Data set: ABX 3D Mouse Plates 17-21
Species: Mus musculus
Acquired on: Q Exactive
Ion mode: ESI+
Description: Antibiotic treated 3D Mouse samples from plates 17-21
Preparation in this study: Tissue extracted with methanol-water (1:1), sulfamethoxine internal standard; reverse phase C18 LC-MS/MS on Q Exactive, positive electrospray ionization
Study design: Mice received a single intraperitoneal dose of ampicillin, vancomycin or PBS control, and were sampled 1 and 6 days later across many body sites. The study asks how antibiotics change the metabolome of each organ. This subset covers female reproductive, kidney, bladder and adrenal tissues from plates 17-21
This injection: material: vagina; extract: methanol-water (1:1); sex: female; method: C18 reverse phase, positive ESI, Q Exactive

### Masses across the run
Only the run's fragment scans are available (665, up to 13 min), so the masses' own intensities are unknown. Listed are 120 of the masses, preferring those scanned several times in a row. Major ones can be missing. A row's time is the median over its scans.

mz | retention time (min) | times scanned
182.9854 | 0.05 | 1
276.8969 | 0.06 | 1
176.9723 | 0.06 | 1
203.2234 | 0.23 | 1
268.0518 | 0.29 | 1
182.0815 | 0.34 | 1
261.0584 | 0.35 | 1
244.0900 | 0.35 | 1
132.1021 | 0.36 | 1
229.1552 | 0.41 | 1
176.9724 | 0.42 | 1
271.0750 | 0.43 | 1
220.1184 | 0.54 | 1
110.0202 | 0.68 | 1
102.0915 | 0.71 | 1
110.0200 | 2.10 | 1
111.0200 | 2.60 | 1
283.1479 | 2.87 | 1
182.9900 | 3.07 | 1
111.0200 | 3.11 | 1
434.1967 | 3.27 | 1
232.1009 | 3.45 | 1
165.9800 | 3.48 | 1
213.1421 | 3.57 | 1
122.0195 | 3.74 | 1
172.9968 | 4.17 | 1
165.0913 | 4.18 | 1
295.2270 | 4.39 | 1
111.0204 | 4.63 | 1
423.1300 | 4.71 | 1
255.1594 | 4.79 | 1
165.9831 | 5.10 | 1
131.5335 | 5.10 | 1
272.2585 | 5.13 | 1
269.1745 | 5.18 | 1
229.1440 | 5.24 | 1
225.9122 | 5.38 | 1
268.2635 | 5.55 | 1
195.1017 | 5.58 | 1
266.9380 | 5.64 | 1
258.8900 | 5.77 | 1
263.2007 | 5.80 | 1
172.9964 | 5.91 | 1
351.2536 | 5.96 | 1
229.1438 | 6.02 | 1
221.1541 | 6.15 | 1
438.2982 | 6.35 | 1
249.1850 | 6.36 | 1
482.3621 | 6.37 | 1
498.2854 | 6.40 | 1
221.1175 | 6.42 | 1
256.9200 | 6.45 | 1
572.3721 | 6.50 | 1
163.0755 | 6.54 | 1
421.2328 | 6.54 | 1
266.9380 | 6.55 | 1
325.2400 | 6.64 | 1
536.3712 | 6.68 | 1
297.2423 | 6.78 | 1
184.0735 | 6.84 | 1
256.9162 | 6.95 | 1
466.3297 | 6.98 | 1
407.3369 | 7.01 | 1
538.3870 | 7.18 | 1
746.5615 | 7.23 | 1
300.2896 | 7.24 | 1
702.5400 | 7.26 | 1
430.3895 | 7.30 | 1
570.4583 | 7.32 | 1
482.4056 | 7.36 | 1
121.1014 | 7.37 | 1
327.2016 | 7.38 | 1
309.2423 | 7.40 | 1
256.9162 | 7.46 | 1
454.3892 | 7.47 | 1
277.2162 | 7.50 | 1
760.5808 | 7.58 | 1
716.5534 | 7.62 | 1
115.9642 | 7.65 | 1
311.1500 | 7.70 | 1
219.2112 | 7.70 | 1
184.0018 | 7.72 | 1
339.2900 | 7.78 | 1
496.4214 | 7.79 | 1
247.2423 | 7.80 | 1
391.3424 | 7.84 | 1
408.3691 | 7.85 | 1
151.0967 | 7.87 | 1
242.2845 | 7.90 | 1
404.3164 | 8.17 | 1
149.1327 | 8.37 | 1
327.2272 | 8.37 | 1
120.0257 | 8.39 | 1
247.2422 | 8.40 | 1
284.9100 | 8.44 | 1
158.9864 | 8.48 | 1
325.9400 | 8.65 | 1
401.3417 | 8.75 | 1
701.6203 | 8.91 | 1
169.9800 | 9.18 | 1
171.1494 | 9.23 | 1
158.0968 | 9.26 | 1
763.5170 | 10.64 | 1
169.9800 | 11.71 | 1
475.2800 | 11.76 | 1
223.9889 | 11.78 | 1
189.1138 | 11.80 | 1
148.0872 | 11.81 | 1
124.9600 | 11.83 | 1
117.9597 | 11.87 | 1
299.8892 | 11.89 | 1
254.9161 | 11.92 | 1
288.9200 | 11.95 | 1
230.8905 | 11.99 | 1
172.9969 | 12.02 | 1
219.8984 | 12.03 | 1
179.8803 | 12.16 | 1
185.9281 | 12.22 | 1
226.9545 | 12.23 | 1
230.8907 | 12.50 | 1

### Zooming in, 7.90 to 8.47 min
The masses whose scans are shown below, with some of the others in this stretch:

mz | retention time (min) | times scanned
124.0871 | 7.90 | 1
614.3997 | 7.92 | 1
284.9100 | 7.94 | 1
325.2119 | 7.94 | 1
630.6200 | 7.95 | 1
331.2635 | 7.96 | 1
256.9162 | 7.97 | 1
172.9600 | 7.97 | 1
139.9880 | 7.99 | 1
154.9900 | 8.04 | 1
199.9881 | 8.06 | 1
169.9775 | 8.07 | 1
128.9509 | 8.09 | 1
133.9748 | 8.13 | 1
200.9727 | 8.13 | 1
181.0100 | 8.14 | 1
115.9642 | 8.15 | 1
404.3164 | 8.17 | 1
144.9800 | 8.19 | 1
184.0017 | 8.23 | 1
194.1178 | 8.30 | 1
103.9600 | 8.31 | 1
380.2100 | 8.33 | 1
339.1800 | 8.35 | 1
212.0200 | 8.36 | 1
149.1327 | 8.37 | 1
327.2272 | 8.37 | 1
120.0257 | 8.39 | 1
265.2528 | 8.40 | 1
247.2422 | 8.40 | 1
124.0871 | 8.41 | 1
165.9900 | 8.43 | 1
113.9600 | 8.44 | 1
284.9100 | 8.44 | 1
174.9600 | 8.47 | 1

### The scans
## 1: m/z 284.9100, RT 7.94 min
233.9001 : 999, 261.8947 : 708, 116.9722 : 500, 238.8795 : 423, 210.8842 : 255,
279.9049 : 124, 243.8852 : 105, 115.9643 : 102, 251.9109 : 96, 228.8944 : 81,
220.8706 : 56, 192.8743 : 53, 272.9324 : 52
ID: Likely inorganic or metal-containing ion.

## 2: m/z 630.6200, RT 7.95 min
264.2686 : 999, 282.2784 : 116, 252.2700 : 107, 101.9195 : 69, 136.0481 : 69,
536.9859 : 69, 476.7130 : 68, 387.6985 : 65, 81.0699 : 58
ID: Cer 18:1;O2/24:1, C42H81NO3, [M+H-H2O]+; ceramide by its class-specific fragments.
Peaks:
81.0699 = C6H9+
264.2686 = C18H34N+

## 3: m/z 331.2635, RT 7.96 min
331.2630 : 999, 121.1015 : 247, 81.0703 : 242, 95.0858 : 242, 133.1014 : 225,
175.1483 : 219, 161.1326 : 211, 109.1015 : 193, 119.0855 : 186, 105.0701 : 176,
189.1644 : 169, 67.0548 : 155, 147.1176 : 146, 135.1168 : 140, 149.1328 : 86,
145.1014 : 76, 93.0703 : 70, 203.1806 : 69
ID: A weak lead: FA 22:4;O, C22H36O3, [M+H-H2O]+.
Peaks:
67.0548 = C5H7+
81.0703 = C6H9+
93.0703 = C7H9+
95.0858 = C7H11+
105.0701 = C8H9+
109.1015 = C8H13+
119.0855 = C9H11+
121.1015 = C9H13+
133.1014 = C10H13+
135.1168 = C10H15+
145.1014 = C11H13+
147.1176 = C11H15+
149.1328 = C11H17+
161.1326 = C12H17+
175.1483 = C13H19+
189.1644 = C14H21+
203.1806 = C15H23+
331.2630 = C22H35O2+ precursor

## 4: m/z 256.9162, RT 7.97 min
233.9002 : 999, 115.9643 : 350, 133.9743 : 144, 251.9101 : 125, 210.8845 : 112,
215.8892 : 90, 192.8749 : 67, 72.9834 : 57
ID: Likely inorganic or metal-containing ion.

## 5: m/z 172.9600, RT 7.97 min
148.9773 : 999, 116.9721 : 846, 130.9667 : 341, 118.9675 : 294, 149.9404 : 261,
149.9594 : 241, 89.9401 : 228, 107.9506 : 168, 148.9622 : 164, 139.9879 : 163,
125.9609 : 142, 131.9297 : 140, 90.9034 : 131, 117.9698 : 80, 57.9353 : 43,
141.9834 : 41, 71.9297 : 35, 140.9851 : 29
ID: Likely inorganic or metal-containing ion.

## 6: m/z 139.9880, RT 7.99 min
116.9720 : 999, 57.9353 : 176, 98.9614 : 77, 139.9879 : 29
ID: Likely inorganic or metal-containing ion. This scan alone may not settle the call.

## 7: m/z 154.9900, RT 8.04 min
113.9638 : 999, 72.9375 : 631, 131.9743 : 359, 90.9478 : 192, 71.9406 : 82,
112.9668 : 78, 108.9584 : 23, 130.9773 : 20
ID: Likely inorganic or metal-containing ion.

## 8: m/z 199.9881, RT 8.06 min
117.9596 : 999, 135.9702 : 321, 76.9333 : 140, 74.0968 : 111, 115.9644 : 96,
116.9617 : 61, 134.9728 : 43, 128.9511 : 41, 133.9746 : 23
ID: Likely inorganic or metal-containing ion.

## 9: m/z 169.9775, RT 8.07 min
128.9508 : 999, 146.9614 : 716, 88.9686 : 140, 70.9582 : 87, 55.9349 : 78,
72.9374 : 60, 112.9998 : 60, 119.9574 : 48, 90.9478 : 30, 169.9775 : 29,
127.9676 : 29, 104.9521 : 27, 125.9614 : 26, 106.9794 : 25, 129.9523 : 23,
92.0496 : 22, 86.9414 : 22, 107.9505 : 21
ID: Likely inorganic or metal-containing ion.

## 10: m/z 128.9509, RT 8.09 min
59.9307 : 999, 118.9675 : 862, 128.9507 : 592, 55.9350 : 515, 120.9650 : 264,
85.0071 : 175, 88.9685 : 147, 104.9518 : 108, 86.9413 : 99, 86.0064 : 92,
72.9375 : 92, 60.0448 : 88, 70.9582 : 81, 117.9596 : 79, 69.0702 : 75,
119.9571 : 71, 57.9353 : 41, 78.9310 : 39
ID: Likely inorganic or metal-containing ion.

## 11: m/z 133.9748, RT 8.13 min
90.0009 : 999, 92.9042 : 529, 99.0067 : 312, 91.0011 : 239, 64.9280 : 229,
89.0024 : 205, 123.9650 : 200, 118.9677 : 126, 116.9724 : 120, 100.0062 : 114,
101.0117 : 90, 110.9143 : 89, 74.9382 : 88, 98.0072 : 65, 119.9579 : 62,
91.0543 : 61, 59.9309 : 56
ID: Likely inorganic or metal-containing ion. This scan alone may not settle the call.

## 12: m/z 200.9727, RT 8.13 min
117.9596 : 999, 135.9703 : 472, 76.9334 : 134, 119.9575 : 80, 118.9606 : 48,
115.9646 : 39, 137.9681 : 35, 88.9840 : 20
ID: Likely inorganic or metal-containing ion.

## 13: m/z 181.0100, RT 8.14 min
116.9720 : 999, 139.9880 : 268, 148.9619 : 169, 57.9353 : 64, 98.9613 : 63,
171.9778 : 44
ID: Likely inorganic or metal-containing ion.

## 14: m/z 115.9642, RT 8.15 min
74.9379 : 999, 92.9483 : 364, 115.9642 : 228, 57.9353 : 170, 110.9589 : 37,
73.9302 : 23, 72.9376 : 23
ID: Likely inorganic or metal-containing ion.

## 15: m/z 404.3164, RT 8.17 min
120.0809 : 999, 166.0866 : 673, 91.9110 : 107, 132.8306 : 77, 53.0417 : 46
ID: Tentatively Phe-C16:0, CCCCCCCCCCCCCCCC(=O)NC(Cc1ccccc1)C(=O)O or a related isomer (C25H41NO3, [M+H]+). Class: Carboxylic acids and derivatives.
Peaks:
120.0809 = C8H10N+
166.0866 = C9H12NO2+

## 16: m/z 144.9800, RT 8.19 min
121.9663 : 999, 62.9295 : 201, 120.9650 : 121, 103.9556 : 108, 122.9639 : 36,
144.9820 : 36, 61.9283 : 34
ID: Likely inorganic or metal-containing ion.

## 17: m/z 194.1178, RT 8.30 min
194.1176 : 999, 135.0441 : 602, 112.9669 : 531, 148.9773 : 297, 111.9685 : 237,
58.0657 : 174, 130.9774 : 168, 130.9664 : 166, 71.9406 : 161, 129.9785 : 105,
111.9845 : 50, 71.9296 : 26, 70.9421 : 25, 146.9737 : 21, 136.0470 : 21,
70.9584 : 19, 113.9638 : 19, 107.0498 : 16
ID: [M]+ of C11H16NO2; best candidate, uncertain: (4-carboxyphenyl)methyl-trimethylazanium, C[N+](C)(C)Cc1ccc(C(=O)O)cc1.

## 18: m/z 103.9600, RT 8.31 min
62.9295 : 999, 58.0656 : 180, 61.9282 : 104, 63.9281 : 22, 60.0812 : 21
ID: Likely inorganic or metal-containing ion.

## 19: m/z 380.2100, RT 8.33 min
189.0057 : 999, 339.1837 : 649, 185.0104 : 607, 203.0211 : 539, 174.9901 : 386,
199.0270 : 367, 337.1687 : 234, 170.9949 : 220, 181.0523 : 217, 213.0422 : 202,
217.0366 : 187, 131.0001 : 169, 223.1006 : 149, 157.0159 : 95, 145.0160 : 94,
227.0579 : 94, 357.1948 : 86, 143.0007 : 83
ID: Likely metal adduct ion.

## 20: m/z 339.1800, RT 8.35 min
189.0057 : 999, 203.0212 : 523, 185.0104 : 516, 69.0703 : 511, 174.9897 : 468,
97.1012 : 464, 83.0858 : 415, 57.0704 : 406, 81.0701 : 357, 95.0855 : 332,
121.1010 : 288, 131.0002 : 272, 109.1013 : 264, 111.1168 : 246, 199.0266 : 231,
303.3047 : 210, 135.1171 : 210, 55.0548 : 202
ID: Not annotated.

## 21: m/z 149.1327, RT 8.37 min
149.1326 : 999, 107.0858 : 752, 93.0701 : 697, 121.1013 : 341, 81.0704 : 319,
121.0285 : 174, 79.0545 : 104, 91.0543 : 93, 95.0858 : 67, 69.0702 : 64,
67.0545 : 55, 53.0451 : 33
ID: Ion formula C11H17+; adduct and structure open.
Peaks:
67.0545 = C5H7+ (loss of C6H10)
69.0702 = C5H9+ (loss of C6H8)
79.0545 = C6H7+ (loss of C5H10)
81.0704 = C6H9+ (loss of C5H8)
91.0543 = C7H7+ (loss of C4H10)
93.0701 = C7H9+ (loss of C4H8)
95.0858 = C7H11+ (loss of C4H6)
107.0858 = C8H11+ (loss of C3H6)
121.1013 = C9H13+ (loss of C2H4)
149.1326 = C11H17+ precursor

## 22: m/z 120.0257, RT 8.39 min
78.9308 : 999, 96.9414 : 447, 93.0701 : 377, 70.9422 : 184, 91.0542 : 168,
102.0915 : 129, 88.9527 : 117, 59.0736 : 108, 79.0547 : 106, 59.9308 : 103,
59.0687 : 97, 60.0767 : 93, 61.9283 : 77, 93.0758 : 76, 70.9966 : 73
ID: Likely inorganic or metal-containing ion.

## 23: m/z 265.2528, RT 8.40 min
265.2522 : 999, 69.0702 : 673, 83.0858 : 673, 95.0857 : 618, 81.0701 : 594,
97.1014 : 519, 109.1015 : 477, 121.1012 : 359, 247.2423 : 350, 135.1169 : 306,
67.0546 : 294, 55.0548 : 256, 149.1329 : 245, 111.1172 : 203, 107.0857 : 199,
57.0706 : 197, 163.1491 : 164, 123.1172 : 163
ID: Lipid FA 18:1 (C18H34O2, [M+H-H2O]+), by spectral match. (fatty acid).
Peaks:
55.0548 = C4H7+
57.0706 = C4H9+
67.0546 = C5H7+
69.0702 = C5H9+
81.0701 = C6H9+
83.0858 = C6H11+
95.0857 = C7H11+
97.1014 = C7H13+
107.0857 = C8H11+
109.1015 = C8H13+
111.1172 = C8H15+
121.1012 = C9H13+
123.1172 = C9H15+
135.1169 = C10H15+
149.1329 = C11H17+
163.1491 = C12H19+
247.2423 = C18H31+ (loss of H2O)
265.2522 = C18H33O+ precursor

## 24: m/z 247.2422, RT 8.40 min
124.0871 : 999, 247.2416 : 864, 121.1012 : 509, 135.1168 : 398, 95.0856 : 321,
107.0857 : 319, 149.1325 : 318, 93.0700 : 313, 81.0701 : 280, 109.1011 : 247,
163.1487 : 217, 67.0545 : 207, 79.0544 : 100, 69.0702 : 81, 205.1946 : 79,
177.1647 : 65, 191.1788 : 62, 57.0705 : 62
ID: Elutes with scan 23, and together they fit one molecule, C18H34O2, as [M+H-H2O]+ there and [M+H-2H2O]+ here. That would make the ion C18H31+.
Peaks:
57.0705 = C4H9+
67.0545 = C5H7+
69.0702 = C5H9+
79.0544 = C6H7+
81.0701 = C6H9+
93.0700 = C7H9+
95.0856 = C7H11+
107.0857 = C8H11+
109.1011 = C8H13+
121.1012 = C9H13+
135.1168 = C10H15+
149.1325 = C11H17+ (loss of C7H14)
163.1487 = C12H19+ (loss of C6H12)
177.1647 = C13H21+ (loss of C5H10)
191.1788 = C14H23+ (loss of C4H8)
205.1946 = C15H25+ (loss of C3H6)
247.2416 = C18H31+ precursor
Chance of each structure:
octadeca-7,9,12-trien-6-ol, CCCCCC=CCC=CC=CC(O)CCCCC as [M+H-H2O]+ (16%)
octadeca-9,12,15-trien-8-ol, CCC=CCC=CCC=CC(O)CCCCCCC as [M+H-H2O]+ (8%)
octadeca-3,6,9,12-tetraene, CCC=CCC=CCC=CCC=CCCCCC as [M+H]+ (6%)
none of these (70%)

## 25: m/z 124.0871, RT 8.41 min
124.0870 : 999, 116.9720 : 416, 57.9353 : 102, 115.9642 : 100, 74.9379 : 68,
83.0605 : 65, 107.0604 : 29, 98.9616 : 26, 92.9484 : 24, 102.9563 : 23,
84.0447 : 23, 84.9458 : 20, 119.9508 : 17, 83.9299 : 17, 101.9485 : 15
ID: Likely inorganic or metal-containing ion.

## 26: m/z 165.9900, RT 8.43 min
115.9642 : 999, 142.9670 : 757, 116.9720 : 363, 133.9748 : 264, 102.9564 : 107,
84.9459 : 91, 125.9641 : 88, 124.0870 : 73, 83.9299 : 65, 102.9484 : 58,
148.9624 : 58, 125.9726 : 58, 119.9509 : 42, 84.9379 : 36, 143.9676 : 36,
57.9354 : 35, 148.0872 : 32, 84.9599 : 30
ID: Likely inorganic or metal-containing ion.

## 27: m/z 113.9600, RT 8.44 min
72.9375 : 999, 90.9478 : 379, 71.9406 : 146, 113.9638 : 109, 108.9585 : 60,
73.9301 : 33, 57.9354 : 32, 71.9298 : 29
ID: Likely inorganic or metal-containing ion.

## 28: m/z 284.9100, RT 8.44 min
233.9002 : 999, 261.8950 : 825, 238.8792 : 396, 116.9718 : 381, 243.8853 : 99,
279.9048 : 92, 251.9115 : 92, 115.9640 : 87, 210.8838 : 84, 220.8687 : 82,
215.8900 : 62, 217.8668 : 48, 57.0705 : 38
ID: Likely inorganic or metal-containing ion.

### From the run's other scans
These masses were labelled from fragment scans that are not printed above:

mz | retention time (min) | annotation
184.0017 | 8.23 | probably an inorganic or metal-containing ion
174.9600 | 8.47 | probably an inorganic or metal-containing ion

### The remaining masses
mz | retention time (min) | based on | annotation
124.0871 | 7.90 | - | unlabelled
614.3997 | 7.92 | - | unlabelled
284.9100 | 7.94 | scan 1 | probably an inorganic or metal-containing ion
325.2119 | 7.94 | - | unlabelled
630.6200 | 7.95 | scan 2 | Cer 18:1;O2/24:1, C42H81NO3 [M+H-H2O]+
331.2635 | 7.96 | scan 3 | tentatively FA 22:4;O, C22H36O3 [M+H-H2O]+
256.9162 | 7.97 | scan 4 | probably an inorganic or metal-containing ion
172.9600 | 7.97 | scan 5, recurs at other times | probably an inorganic or metal-containing ion (perhaps background, or a peak's tail)
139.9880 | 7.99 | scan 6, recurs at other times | probably an inorganic or metal-containing ion (perhaps background, or a peak's tail)
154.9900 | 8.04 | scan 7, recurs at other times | probably an inorganic or metal-containing ion (perhaps background, or a peak's tail)
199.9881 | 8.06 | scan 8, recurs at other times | probably an inorganic or metal-containing ion (perhaps background, or a peak's tail)
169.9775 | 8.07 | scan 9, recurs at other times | probably an inorganic or metal-containing ion (perhaps background, or a peak's tail)
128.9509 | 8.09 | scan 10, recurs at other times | probably an inorganic or metal-containing ion (perhaps background, or a peak's tail)
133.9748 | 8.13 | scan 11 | probably an inorganic or metal-containing ion
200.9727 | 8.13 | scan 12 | probably an inorganic or metal-containing ion
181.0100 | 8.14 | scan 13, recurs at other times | probably an inorganic or metal-containing ion (perhaps background, or a peak's tail)
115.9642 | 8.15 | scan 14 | probably an inorganic or metal-containing ion
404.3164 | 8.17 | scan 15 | tentatively Phe-C16:0 or an isomer, C25H41NO3 [M+H]+
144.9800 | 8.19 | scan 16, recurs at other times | probably an inorganic or metal-containing ion (perhaps background, or a peak's tail)
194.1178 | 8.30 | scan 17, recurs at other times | tentatively (4-carboxyphenyl)methyl-trimethylazanium, C11H16NO2 [M]+, usually a lab contaminant (perhaps background, or a peak's tail)
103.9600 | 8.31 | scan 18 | probably an inorganic or metal-containing ion
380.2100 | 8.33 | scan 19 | probably a metal adduct ion
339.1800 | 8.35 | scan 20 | unlabelled
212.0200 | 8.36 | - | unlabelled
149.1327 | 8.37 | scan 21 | C11H17+
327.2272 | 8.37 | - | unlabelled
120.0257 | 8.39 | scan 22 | probably an inorganic or metal-containing ion
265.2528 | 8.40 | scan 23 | putatively FA 18:1, C18H34O2 [M+H-H2O]+
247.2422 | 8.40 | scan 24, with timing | probably [M+H-2H2O]+ of the molecule that gives 265.2528 (putatively FA 18:1)
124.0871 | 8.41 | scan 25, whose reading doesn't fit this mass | unlabelled
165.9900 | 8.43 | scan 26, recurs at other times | probably an inorganic or metal-containing ion (perhaps background, or a peak's tail)
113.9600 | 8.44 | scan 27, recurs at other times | probably an inorganic or metal-containing ion (perhaps background, or a peak's tail)
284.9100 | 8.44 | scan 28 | probably an inorganic or metal-containing ion

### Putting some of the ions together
- At 8.40 min, 2 masses probably come from one molecule, putatively FA 18:1 (C18H34O2): 265.2528 [M+H-H2O]+ and 247.2422 [M+H-2H2O]+.